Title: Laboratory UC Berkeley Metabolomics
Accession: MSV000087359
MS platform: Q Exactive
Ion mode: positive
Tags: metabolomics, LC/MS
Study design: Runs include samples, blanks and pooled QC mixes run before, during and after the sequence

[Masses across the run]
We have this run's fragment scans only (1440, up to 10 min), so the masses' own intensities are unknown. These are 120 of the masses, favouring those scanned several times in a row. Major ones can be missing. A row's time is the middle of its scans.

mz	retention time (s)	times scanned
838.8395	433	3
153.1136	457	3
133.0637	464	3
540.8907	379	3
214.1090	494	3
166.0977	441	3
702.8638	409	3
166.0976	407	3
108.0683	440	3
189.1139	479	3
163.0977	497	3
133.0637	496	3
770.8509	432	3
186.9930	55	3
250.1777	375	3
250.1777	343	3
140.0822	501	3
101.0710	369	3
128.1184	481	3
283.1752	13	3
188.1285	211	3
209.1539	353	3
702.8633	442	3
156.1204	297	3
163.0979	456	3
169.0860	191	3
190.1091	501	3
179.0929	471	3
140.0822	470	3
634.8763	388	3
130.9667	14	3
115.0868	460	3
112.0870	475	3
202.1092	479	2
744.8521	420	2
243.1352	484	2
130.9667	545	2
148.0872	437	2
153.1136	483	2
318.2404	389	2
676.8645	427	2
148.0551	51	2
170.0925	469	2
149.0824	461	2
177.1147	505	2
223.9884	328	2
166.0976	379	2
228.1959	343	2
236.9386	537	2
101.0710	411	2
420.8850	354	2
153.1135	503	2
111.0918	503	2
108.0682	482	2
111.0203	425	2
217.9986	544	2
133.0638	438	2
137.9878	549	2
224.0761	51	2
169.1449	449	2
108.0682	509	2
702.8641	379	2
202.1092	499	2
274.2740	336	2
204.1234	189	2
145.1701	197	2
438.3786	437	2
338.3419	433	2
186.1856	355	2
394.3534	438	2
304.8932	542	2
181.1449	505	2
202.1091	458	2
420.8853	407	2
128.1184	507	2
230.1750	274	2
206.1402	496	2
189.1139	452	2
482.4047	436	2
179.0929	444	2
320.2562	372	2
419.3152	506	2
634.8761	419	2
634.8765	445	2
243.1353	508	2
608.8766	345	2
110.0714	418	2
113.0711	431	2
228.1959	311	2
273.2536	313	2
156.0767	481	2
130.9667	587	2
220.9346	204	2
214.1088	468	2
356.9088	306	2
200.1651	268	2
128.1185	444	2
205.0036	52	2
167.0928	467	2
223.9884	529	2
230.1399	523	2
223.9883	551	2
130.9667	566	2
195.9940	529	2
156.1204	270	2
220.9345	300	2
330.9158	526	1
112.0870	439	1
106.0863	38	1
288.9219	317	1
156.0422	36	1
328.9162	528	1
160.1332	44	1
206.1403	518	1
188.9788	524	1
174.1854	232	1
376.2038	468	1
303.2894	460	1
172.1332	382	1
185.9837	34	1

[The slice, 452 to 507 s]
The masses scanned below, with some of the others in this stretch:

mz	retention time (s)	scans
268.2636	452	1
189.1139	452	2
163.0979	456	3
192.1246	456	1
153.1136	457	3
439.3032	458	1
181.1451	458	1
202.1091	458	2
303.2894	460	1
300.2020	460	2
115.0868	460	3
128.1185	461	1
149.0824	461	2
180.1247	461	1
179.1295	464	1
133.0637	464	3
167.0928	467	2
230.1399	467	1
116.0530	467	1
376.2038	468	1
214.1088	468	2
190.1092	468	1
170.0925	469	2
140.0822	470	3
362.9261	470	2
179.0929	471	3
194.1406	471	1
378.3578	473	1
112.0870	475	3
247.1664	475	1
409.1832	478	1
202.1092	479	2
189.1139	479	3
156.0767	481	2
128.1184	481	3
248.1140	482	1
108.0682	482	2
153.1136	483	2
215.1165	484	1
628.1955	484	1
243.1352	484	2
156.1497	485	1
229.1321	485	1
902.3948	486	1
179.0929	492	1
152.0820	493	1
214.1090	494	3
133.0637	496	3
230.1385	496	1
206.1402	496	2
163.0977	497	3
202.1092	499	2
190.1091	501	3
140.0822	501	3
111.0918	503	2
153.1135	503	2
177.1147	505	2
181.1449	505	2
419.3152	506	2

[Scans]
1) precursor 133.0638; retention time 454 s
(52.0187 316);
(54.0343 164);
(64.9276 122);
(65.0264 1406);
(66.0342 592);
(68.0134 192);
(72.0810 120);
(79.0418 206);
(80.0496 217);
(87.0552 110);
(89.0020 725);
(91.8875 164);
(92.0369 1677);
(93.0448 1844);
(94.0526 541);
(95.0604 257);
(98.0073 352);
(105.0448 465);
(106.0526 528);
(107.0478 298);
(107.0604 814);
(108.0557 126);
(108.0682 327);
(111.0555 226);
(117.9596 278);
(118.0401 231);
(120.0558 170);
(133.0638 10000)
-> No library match. No confident formula. Losses from the precursor: HCN to 106.0526. Fragments with one fitting formula: 105.0448 C6H5N2+, 93.0448 C5H5N2+, 72.0810 C4H10N+, 66.0342 C4H4N+.

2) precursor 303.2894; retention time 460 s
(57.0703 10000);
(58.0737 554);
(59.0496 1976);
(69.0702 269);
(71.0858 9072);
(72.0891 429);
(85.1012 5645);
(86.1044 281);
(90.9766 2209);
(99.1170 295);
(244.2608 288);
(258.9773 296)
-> [M+H]+ of C18H38O3; a weak lead is 1-(1-dodecoxypropan-2-yloxy)propan-2-ol, CCCCCCCCCCCCOCC(C)OCC(C)O or something close to it. Likely class: Organooxygen compounds.
Annotated peaks:
  m/z 57.0703 C4H9+
  m/z 59.0496 C3H7O+
  m/z 71.0858 C5H11+
  m/z 85.1012 C6H13+

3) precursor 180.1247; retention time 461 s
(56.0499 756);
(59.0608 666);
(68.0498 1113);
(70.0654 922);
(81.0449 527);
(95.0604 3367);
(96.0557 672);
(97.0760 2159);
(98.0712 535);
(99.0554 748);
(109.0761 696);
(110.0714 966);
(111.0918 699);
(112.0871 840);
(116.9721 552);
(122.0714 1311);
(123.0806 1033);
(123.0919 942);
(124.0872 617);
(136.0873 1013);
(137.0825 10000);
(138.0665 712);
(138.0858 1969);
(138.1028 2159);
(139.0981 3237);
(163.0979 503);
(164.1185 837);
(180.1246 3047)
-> Tentative composition C8H14N5+.
Annotated peaks:
  m/z 56.0499 C3H6N+
  m/z 59.0608 C2H7N2+
  m/z 68.0498 C4H6N+
  m/z 70.0654 C4H8N+
  m/z 81.0449 C4H5N2+ (loss of C4H9N3)
  m/z 95.0604 C5H7N2+ (loss of C3H7N3)
  m/z 96.0557 C4H6N3+ (loss of C4H8N2)
  m/z 97.0760 C5H9N2+ (loss of C3H5N3)
  m/z 98.0712 C4H8N3+ (loss of C4H6N2)
  m/z 109.0761 C6H9N2+ (loss of C2H5N3)
  m/z 110.0714 C5H8N3+ (loss of C3H6N2)
  m/z 111.0918 C6H11N2+ (loss of C2H3N3)
  m/z 112.0871 C5H10N3+ (loss of C3H4N2)
  m/z 122.0714 C6H8N3+ (loss of C2H6N2)
  m/z 123.0919 C7H11N2+ (loss of CH3N3)
  m/z 124.0872 C6H10N3+ (loss of C2H4N2)
  m/z 136.0873 C7H10N3+ (loss of CH4N2)
  m/z 137.0825 C6H9N4+ (loss of C2H5N)
  m/z 138.1028 C7H12N3+ (loss of CH2N2)
  m/z 139.0981 C6H11N4+ (loss of C2H3N)
  m/z 163.0979 C8H11N4+ (loss of NH3)
  m/z 180.1246 C8H14N5+ (precursor)

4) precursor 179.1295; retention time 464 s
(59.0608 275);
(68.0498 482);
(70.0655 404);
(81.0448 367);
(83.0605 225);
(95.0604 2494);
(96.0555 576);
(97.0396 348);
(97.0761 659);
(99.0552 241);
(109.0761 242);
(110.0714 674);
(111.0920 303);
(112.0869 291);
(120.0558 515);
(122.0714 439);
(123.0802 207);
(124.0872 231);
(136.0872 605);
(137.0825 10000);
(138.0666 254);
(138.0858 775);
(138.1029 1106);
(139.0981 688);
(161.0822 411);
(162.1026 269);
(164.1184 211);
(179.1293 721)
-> C9H15N4+; most likely C9H14N4 as [M+H]+. No structure assigned.
Annotated peaks:
  m/z 68.0498 C4H6N+
  m/z 70.0655 C4H8N+
  m/z 95.0604 C5H7N2+ (loss of C4H8N2)
  m/z 96.0555 C4H6N3+ (loss of C5H9N)
  m/z 97.0761 C5H9N2+ (loss of C4H6N2)
  m/z 110.0714 C5H8N3+ (loss of C4H7N)
  m/z 120.0558 C6H6N3+ (loss of C3H9N)
  m/z 122.0714 C6H8N3+ (loss of C3H7N)
  m/z 136.0872 C7H10N3+ (loss of C2H5N)
  m/z 137.0825 C6H9N4+ (loss of C3H6)
  m/z 138.1029 C7H12N3+ (loss of C2H3N)
  m/z 139.0981 C6H11N4+ (loss of C3H4)
  m/z 179.1293 C9H15N4+ (precursor)

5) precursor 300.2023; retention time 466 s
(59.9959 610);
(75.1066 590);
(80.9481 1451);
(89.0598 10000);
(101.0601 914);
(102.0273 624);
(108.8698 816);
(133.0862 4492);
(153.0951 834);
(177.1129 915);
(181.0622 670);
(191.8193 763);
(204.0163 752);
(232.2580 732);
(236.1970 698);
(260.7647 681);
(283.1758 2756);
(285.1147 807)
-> [M+NH4]+ of C12H26O7, probably Hexaethylene glycol, OCCOCCOCCOCCOCCOCCO. Likely class: Organooxygen compounds. A better scan would help confirm this.
Annotated peaks:
  m/z 89.0598 C4H9O2+ (*CCOCCO)
  m/z 101.0601 C5H9O2+
  m/z 133.0862 C6H13O3+ (*CCOCCOCCO)
  m/z 283.1758 C12H27O7+ (loss of NH3)
Candidates for C12H26O7 [M+NH4]+, with the chance of each:
  Hexaethylene glycol, OCCOCCOCCOCCOCCOCCO 0.90
  something else 0.10

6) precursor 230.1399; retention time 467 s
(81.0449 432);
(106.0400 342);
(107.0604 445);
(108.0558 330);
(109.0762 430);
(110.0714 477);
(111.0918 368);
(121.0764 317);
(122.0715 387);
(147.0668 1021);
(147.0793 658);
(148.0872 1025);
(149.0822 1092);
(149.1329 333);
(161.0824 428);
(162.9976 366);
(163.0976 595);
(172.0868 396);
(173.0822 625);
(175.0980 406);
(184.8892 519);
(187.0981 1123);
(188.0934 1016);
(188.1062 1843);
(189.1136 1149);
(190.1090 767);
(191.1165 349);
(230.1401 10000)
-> Tentative composition C12H16N5+. A better scan would help confirm this.
Annotated peaks:
  m/z 81.0449 C4H5N2+
  m/z 106.0400 C5H4N3+
  m/z 107.0604 C6H7N2+
  m/z 108.0558 C5H6N3+
  m/z 109.0762 C6H9N2+
  m/z 110.0714 C5H8N3+
  m/z 111.0918 C6H11N2+
  m/z 121.0764 C7H9N2+
  m/z 122.0715 C6H8N3+
  m/z 147.0668 C7H7N4+ (loss of C5H9N)
  m/z 147.0793 C8H9N3+•
  m/z 148.0872 C8H10N3+ (loss of C4H6N2)
  m/z 149.0822 C7H9N4+ (loss of C5H7N)
  m/z 161.0824 C8H9N4+ (loss of C4H7N)
  m/z 163.0976 C8H11N4+ (loss of C4H5N)
  m/z 172.0868 C10H10N3+ (loss of C2H6N2)
  m/z 173.0822 C9H9N4+ (loss of C3H7N)
  m/z 175.0980 C9H11N4+ (loss of C3H5N)
  m/z 187.0981 C10H11N4+ (loss of C2H5N)
  m/z 188.0934 C9H10N5+ (loss of C3H6)
  m/z 188.1062 C10H12N4+•
  m/z 189.1136 C10H13N4+ (loss of C2H3N)
  m/z 190.1090 C9H12N5+ (loss of C3H4)
  m/z 230.1401 C12H16N5+ (precursor)

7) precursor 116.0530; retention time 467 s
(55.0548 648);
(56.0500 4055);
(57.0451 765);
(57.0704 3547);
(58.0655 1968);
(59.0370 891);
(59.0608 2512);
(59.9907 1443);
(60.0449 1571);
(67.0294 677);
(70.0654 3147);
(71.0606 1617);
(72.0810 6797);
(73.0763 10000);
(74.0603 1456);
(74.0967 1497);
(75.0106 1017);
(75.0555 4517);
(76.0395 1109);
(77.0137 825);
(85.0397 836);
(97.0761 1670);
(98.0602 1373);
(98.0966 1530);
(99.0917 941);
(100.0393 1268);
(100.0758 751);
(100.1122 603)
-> C5H10NS+; most likely C5H9NS as [M+H]+. No structure assigned. Some main peaks are unassigned, so the spectrum may be mixed.

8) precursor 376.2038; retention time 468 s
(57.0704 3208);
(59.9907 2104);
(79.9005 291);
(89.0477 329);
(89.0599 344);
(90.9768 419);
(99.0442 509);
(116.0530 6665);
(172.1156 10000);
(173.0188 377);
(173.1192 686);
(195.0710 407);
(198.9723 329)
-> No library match. No confident formula. Fragments with one fitting formula: 99.0442 C5H7O2+, 57.0704 C4H9+.

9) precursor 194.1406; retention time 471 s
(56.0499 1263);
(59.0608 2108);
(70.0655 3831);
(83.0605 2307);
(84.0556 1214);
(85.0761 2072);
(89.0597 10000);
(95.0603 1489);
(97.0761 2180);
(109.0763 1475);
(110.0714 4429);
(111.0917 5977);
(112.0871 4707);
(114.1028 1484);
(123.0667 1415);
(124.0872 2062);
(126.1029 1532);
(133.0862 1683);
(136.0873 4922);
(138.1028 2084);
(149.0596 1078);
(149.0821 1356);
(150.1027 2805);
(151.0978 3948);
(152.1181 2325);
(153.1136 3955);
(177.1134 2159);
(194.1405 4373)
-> Composition C9H16N5+; not identified further. This ion alone may not settle the call.
Annotated peaks:
  m/z 56.0499 C3H6N+
  m/z 59.0608 C2H7N2+
  m/z 70.0655 C4H8N+
  m/z 83.0605 C4H7N2+
  m/z 84.0556 C3H6N3+
  m/z 85.0761 C4H9N2+
  m/z 95.0603 C5H7N2+ (loss of C4H9N3)
  m/z 97.0761 C5H9N2+ (loss of C4H7N3)
  m/z 109.0763 C6H9N2+ (loss of C3H7N3)
  m/z 110.0714 C5H8N3+ (loss of C4H8N2)
  m/z 111.0917 C6H11N2+ (loss of C3H5N3)
  m/z 112.0871 C5H10N3+ (loss of C4H6N2)
  m/z 114.1028 C5H12N3+ (loss of C4H4N2)
  m/z 123.0667 C5H7N4+ (loss of C4H9N)
  m/z 124.0872 C6H10N3+ (loss of C3H6N2)
  m/z 126.1029 C6H12N3+ (loss of C3H4N2)
  m/z 136.0873 C7H10N3+ (loss of C2H6N2)
  m/z 138.1028 C7H12N3+ (loss of C2H4N2)
  m/z 149.0821 C7H9N4+ (loss of C2H7N)
  m/z 150.1027 C8H12N3+ (loss of CH4N2)
  m/z 151.0978 C7H11N4+ (loss of C2H5N)
  m/z 152.1181 C8H14N3+ (loss of CH2N2)
  m/z 153.1136 C7H13N4+ (loss of C2H3N)
  m/z 194.1405 C9H16N5+ (precursor)

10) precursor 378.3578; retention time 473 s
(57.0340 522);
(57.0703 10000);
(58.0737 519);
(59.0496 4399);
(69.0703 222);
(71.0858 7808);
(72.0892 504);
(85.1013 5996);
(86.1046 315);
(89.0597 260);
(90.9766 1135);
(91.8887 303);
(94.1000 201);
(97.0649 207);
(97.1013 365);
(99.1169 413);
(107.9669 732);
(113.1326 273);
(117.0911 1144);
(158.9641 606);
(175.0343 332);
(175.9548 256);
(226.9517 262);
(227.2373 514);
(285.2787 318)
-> [M+NH4]+ of C21H44O4; a weak lead is 1-[1-(1-dodecoxypropan-2-yloxy)propan-2-yloxy]propan-2-ol, CCCCCCCCCCCCOCC(C)OCC(C)OCC(C)O or something close to it. Likely class: Organooxygen compounds.
Annotated peaks:
  m/z 57.0340 C3H5O+
  m/z 57.0703 C4H9+
  m/z 59.0496 C3H7O+
  m/z 71.0858 C5H11+
  m/z 85.1013 C6H13+
  m/z 99.1169 C7H15+
  m/z 117.0911 C6H13O2+

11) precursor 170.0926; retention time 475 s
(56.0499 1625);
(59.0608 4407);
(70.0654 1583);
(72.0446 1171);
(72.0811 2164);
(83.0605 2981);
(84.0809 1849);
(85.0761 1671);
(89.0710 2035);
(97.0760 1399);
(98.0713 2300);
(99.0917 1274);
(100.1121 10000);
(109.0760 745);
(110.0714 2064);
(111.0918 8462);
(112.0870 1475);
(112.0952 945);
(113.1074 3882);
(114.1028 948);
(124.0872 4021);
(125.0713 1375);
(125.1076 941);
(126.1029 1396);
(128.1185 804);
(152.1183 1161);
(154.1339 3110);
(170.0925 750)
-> C7H12N3O2+; most likely C7H11N3O2 as [M+H]+. No structure assigned.
Annotated peaks:
  m/z 56.0499 C3H6N+
  m/z 59.0608 C2H7N2+
  m/z 70.0654 C4H8N+
  m/z 72.0446 C3H6NO+ (loss of C4H6N2O)
  m/z 72.0811 C4H10N+ (loss of C3H2N2O2)
  m/z 83.0605 C4H7N2+ (loss of C3H5NO2)
  m/z 84.0809 C5H10N+ (loss of C2H2N2O2)
  m/z 85.0761 C4H9N2+ (loss of C3H3NO2)
  m/z 89.0710 C3H9N2O+ (loss of C4H3NO)
  m/z 97.0760 C5H9N2+ (loss of C2H3NO2)
  m/z 98.0713 C4H8N3+ (loss of C3H4O2)
  m/z 99.0917 C5H11N2+ (loss of C2HNO2)
  m/z 109.0760 C6H9N2+ (loss of CH3NO2)
  m/z 110.0714 C5H8N3+ (loss of C2H4O2)
  m/z 111.0918 C6H11N2+ (loss of CHNO2)
  m/z 112.0870 C5H10N3+ (loss of C2H2O2)
  m/z 114.1028 C5H12N3+ (loss of C2O2)
  m/z 124.0872 C6H10N3+ (loss of CH2O2)
  m/z 125.0713 C6H9N2O+ (loss of CH3NO)
  m/z 126.1029 C6H12N3+ (loss of CO2)
  m/z 170.0925 C7H12N3O2+ (precursor)
Candidates, with the chance of each:
  1-Methyl-L-histidine, Cn1cnc(CC(N)C(=O)O)c1 as [M+H]+ 0.06
  3-methylhistidine, C[n+]1c[nH]cc1CC(N)C(=O)O as [M+H]+ 0.06
  2-(1H-imidazol-5-ylmethylamino)propanoic acid, CC(NCc1cnc[nH]1)C(=O)O as [M+H]+ 0.04
  something else 0.84

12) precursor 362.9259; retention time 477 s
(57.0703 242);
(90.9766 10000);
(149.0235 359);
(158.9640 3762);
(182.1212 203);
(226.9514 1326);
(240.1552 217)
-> Reads as salt cluster ion.

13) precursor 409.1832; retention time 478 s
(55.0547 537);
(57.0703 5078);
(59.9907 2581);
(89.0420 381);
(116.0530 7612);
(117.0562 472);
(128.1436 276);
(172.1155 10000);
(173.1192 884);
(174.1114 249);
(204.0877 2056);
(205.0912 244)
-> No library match. No confident formula. Fragments with one fitting formula: 57.0703 C4H9+, 55.0547 C4H7+.

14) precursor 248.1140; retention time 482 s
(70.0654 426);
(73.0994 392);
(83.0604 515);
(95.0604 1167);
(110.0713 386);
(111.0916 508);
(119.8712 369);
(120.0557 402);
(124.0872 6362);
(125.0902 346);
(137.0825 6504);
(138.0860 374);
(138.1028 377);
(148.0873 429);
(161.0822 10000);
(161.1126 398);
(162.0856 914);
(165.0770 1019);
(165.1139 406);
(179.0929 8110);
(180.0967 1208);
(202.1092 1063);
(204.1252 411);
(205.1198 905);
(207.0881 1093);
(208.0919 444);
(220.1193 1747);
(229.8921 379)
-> Tentative composition C11H14N5O2+.
Annotated peaks:
  m/z 70.0654 C4H8N+
  m/z 83.0604 C4H7N2+
  m/z 95.0604 C5H7N2+
  m/z 111.0916 C6H11N2+
  m/z 120.0557 C6H6N3+
  m/z 124.0872 C6H10N3+
  m/z 137.0825 C6H9N4+
  m/z 148.0873 C8H10N3+
  m/z 161.0822 C8H9N4+ (loss of C3H5NO2)
  m/z 165.0770 C7H9N4O+ (loss of C4H5NO)
  m/z 165.1139 C8H13N4+ (loss of C3HNO2)
  m/z 179.0929 C8H11N4O+ (loss of C3H3NO)
  m/z 202.1092 C10H12N5+ (loss of CH2O2)
  m/z 204.1252 C10H14N5+ (loss of CO2)
  m/z 207.0881 C9H11N4O2+ (loss of C2H3N)
  m/z 220.1193 C10H14N5O+ (loss of CO)

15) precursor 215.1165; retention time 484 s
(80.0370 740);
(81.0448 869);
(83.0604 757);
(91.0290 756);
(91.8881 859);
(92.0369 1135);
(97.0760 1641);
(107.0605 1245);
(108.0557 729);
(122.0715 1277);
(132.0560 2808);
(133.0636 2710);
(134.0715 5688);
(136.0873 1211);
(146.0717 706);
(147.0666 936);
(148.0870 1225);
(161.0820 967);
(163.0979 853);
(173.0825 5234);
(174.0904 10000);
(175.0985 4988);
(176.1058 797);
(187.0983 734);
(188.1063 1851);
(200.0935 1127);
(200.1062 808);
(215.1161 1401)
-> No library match. No confident formula. Losses from the precursor: HCN to 188.1063. Fragments with one fitting formula: 148.0870 C8H10N3+, 107.0605 C6H7N2+, 97.0760 C5H9N2+, 91.0290 C5H3N2+, 83.0604 C4H7N2+, 81.0448 C4H5N2+.

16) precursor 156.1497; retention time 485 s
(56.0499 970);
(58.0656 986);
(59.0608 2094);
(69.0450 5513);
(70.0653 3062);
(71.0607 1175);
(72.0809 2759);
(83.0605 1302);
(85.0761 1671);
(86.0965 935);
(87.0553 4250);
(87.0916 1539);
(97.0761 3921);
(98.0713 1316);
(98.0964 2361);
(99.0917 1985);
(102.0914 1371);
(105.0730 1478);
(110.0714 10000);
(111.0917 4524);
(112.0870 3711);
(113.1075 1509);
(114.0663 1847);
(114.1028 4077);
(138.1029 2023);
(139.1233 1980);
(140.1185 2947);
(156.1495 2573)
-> C8H18N3+; most likely C8H17N3 as [M+H]+. No structure assigned.
Annotated peaks:
  m/z 56.0499 C3H6N+
  m/z 58.0656 C3H8N+ (loss of C5H10N2)
  m/z 59.0608 C2H7N2+ (loss of C6H11N)
  m/z 69.0450 C3H5N2+ (loss of C5H13N)
  m/z 70.0653 C4H8N+ (loss of C4H10N2)
  m/z 71.0607 C3H7N2+ (loss of C5H11N)
  m/z 72.0809 C4H10N+ (loss of C4H8N2)
  m/z 83.0605 C4H7N2+ (loss of C4H11N)
  m/z 85.0761 C4H9N2+ (loss of C4H9N)
  m/z 86.0965 C5H12N+ (loss of C3H6N2)
  m/z 87.0916 C4H11N2+ (loss of C4H7N)
  m/z 97.0761 C5H9N2+ (loss of C3H9N)
  m/z 98.0713 C4H8N3+ (loss of C4H10)
  m/z 98.0964 C6H12N+ (loss of C2H6N2)
  m/z 99.0917 C5H11N2+ (loss of C3H7N)
  m/z 111.0917 C6H11N2+ (loss of C2H7N)
  m/z 112.0870 C5H10N3+ (loss of C3H8)
  m/z 113.1075 C6H13N2+ (loss of C2H5N)
  m/z 114.1028 C5H12N3+ (loss of C3H6)
  m/z 139.1233 C8H15N2+ (loss of NH3)
  m/z 140.1185 C7H14N3+ (loss of CH4)
  m/z 156.1495 C8H18N3+ (precursor)

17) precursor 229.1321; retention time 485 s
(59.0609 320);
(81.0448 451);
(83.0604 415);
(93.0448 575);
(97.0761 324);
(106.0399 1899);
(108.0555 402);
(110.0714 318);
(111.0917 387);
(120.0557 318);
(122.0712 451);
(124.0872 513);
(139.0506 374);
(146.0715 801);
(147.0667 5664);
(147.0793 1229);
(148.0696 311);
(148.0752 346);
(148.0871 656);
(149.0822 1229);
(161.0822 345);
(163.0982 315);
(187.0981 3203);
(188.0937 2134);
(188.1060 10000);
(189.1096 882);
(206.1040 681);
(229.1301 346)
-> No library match. No confident formula. Fragments with one fitting formula: 93.0448 C5H5N2+.

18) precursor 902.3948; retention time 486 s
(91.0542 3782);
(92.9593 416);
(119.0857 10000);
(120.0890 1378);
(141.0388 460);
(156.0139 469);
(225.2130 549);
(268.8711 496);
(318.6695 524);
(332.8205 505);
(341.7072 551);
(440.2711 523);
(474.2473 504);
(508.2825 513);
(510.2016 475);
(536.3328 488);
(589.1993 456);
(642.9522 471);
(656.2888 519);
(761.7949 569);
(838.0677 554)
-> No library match. No confident formula. Fragments with one fitting formula: 119.0857 C9H11+, 91.0542 C7H7+.

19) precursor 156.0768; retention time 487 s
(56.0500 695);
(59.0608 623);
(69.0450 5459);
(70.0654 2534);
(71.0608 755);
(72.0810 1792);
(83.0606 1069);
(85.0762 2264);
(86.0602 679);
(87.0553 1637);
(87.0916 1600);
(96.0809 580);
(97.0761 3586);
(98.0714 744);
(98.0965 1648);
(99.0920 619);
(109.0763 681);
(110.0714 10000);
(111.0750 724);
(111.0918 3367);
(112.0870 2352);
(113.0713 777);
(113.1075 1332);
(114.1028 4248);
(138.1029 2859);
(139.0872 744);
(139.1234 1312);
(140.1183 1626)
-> [M+H]+ of C6H9N3O2; best candidate, uncertain: histidine, NC(Cc1c[nH]cn1)C(=O)O.
Annotated peaks:
  m/z 56.0500 C3H6N+
  m/z 59.0608 C2H7N2+ (loss of C4H3NO2)
  m/z 69.0450 C3H5N2+ (loss of C3H5NO2)
  m/z 70.0654 C4H8N+ (loss of C2H2N2O2)
  m/z 71.0608 C3H7N2+ (loss of C3H3NO2)
  m/z 72.0810 C4H10N+ (loss of C2N2O2)
  m/z 83.0606 C4H7N2+ (loss of C2H3NO2)
  m/z 85.0762 C4H9N2+ (loss of C2HNO2)
  m/z 86.0602 C4H8NO+ (loss of C2H2N2O)
  m/z 87.0553 C3H7N2O+ (loss of C3H3NO)
  m/z 97.0761 C5H9N2+ (loss of CHNO2)
  m/z 98.0714 C4H8N3+ (loss of C2H2O2)
  m/z 110.0714 C5H8N3+ (loss of CH2O2)
  m/z 112.0870 C5H10N3+ (loss of CO2)
  m/z 113.0713 C5H9N2O+ (loss of HNCO)
Candidates for C6H9N3O2 [M+H]+, with the chance of each:
  histidine, NC(Cc1c[nH]cn1)C(=O)O 0.63
  something else 0.37

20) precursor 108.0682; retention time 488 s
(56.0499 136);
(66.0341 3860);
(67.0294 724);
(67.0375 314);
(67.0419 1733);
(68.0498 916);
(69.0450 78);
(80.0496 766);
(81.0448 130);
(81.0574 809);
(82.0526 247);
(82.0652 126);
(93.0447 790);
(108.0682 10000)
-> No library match. No confident formula. Losses from the precursor: HCN to 81.0574. Fragments with one fitting formula: 93.0447 C5H5N2+, 80.0496 C5H6N+, 68.0498 C4H6N+, 67.0294 C3H3N2+, 66.0341 C4H4N+.

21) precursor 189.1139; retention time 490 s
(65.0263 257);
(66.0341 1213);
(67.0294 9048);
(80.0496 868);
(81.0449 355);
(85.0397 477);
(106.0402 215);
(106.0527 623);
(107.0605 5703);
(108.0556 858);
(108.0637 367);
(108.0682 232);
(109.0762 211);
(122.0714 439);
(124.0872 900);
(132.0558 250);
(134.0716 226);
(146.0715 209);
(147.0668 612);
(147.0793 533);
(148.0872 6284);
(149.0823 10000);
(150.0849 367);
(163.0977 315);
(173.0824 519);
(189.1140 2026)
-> Tentative composition C10H13N4+. A better scan would help confirm this.
Annotated peaks:
  m/z 66.0341 C4H4N+
  m/z 67.0294 C3H3N2+
  m/z 80.0496 C5H6N+
  m/z 107.0605 C6H7N2+ (loss of C4H6N2)
  m/z 108.0556 C5H6N3+ (loss of C5H7N)
  m/z 122.0714 C6H8N3+ (loss of C4H5N)
  m/z 124.0872 C6H10N3+ (loss of C4H3N)
  m/z 147.0668 C7H7N4+ (loss of C3H6)
  m/z 148.0872 C8H10N3+ (loss of C2H3N)
  m/z 149.0823 C7H9N4+ (loss of C3H4)
  m/z 173.0824 C9H9N4+ (loss of CH4)
  m/z 189.1140 C10H13N4+ (precursor)

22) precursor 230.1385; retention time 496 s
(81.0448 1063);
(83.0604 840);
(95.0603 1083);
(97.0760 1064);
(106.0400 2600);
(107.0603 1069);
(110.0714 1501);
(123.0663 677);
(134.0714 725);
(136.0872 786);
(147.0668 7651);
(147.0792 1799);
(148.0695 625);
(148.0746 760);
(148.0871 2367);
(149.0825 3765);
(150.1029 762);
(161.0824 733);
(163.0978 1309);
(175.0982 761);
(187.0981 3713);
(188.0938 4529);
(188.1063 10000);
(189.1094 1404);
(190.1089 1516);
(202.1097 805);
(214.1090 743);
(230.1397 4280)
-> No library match. No confident formula. Fragments with one fitting formula: 134.0714 C7H8N3+, 107.0603 C6H7N2+, 106.0400 C5H4N3+, 97.0760 C5H9N2+, 95.0603 C5H7N2+, 83.0604 C4H7N2+, 81.0448 C4H5N2+.

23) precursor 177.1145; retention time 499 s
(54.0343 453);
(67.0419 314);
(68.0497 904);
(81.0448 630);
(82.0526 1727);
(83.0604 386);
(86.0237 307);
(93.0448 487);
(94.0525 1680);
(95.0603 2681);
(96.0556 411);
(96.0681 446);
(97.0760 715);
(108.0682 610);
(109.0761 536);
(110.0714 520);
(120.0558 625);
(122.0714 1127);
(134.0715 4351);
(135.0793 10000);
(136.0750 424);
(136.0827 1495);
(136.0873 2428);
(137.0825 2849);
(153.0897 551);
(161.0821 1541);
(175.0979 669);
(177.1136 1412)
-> C9H13N4+; most likely C9H12N4 as [M+H]+. No structure assigned. A better scan would help confirm this.
Annotated peaks:
  m/z 54.0343 C3H4N+
  m/z 68.0497 C4H6N+
  m/z 81.0448 C4H5N2+ (loss of C5H8N2)
  m/z 93.0448 C5H5N2+ (loss of C4H8N2)
  m/z 94.0525 C5H6N2+•
  m/z 95.0603 C5H7N2+ (loss of C4H6N2)
  m/z 97.0760 C5H9N2+ (loss of C4H4N2)
  m/z 109.0761 C6H9N2+ (loss of C3H4N2)
  m/z 110.0714 C5H8N3+ (loss of C4H5N)
  m/z 120.0558 C6H6N3+ (loss of C3H7N)
  m/z 122.0714 C6H8N3+ (loss of C3H5N)
  m/z 134.0715 C7H8N3+ (loss of C2H5N)
  m/z 135.0793 C7H9N3+•
  m/z 136.0873 C7H10N3+ (loss of C2H3N)
  m/z 137.0825 C6H9N4+ (loss of C3H4)
  m/z 161.0821 C8H9N4+ (loss of CH4)
  m/z 177.1136 C9H13N4+ (precursor)

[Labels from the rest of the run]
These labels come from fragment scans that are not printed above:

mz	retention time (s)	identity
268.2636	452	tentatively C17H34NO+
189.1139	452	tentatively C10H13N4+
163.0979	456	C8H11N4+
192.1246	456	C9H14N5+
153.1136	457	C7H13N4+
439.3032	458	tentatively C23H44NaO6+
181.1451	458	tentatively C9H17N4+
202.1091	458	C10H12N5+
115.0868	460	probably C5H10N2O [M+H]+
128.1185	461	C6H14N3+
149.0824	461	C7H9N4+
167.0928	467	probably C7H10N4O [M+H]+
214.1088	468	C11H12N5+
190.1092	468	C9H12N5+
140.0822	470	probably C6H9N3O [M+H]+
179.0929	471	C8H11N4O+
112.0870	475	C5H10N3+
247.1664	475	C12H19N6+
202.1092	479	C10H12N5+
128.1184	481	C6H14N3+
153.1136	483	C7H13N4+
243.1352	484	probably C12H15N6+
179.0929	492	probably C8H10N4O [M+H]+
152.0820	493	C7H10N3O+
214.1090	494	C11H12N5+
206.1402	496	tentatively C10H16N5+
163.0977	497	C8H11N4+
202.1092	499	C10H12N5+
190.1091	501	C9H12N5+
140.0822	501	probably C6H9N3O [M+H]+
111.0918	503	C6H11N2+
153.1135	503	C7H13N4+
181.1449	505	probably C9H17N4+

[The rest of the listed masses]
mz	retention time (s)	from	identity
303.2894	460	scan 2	tentatively 1-(1-dodecoxypropan-2-yloxy)propan-2-ol or an isomer, C18H38O3 [M+H]+, usually a lab contaminant
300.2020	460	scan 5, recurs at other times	likely Hexaethylene glycol, C12H26O7 [M+NH4]+, usually a lab contaminant (perhaps background, or a peak's tail)
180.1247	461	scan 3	tentatively C8H14N5+
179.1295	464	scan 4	probably C9H14N4 [M+H]+
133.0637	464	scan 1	unknown
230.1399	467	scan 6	tentatively C12H16N5+
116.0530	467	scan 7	probably C5H9NS [M+H]+ (the spectrum may be mixed)
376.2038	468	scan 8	unknown
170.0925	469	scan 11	probably C7H11N3O2 [M+H]+
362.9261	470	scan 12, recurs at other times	probably a salt cluster ion (perhaps background, or a peak's tail)
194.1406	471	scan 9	probably C9H16N5+
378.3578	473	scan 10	tentatively 1-[1-(1-dodecoxypropan-2-yloxy)propan-2-yloxy]propan-2-ol or an isomer, C21H44O4 [M+NH4]+, usually a lab contaminant
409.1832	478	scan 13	unknown
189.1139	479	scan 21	tentatively C10H13N4+
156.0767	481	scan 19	tentatively histidine, C6H9N3O2 [M+H]+
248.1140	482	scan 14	tentatively C11H14N5O2+
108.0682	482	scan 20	unknown
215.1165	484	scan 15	unknown
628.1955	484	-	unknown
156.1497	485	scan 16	probably C8H17N3 [M+H]+
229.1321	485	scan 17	unknown
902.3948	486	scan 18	unknown
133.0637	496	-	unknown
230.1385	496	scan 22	unknown
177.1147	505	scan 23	probably C9H12N4 [M+H]+
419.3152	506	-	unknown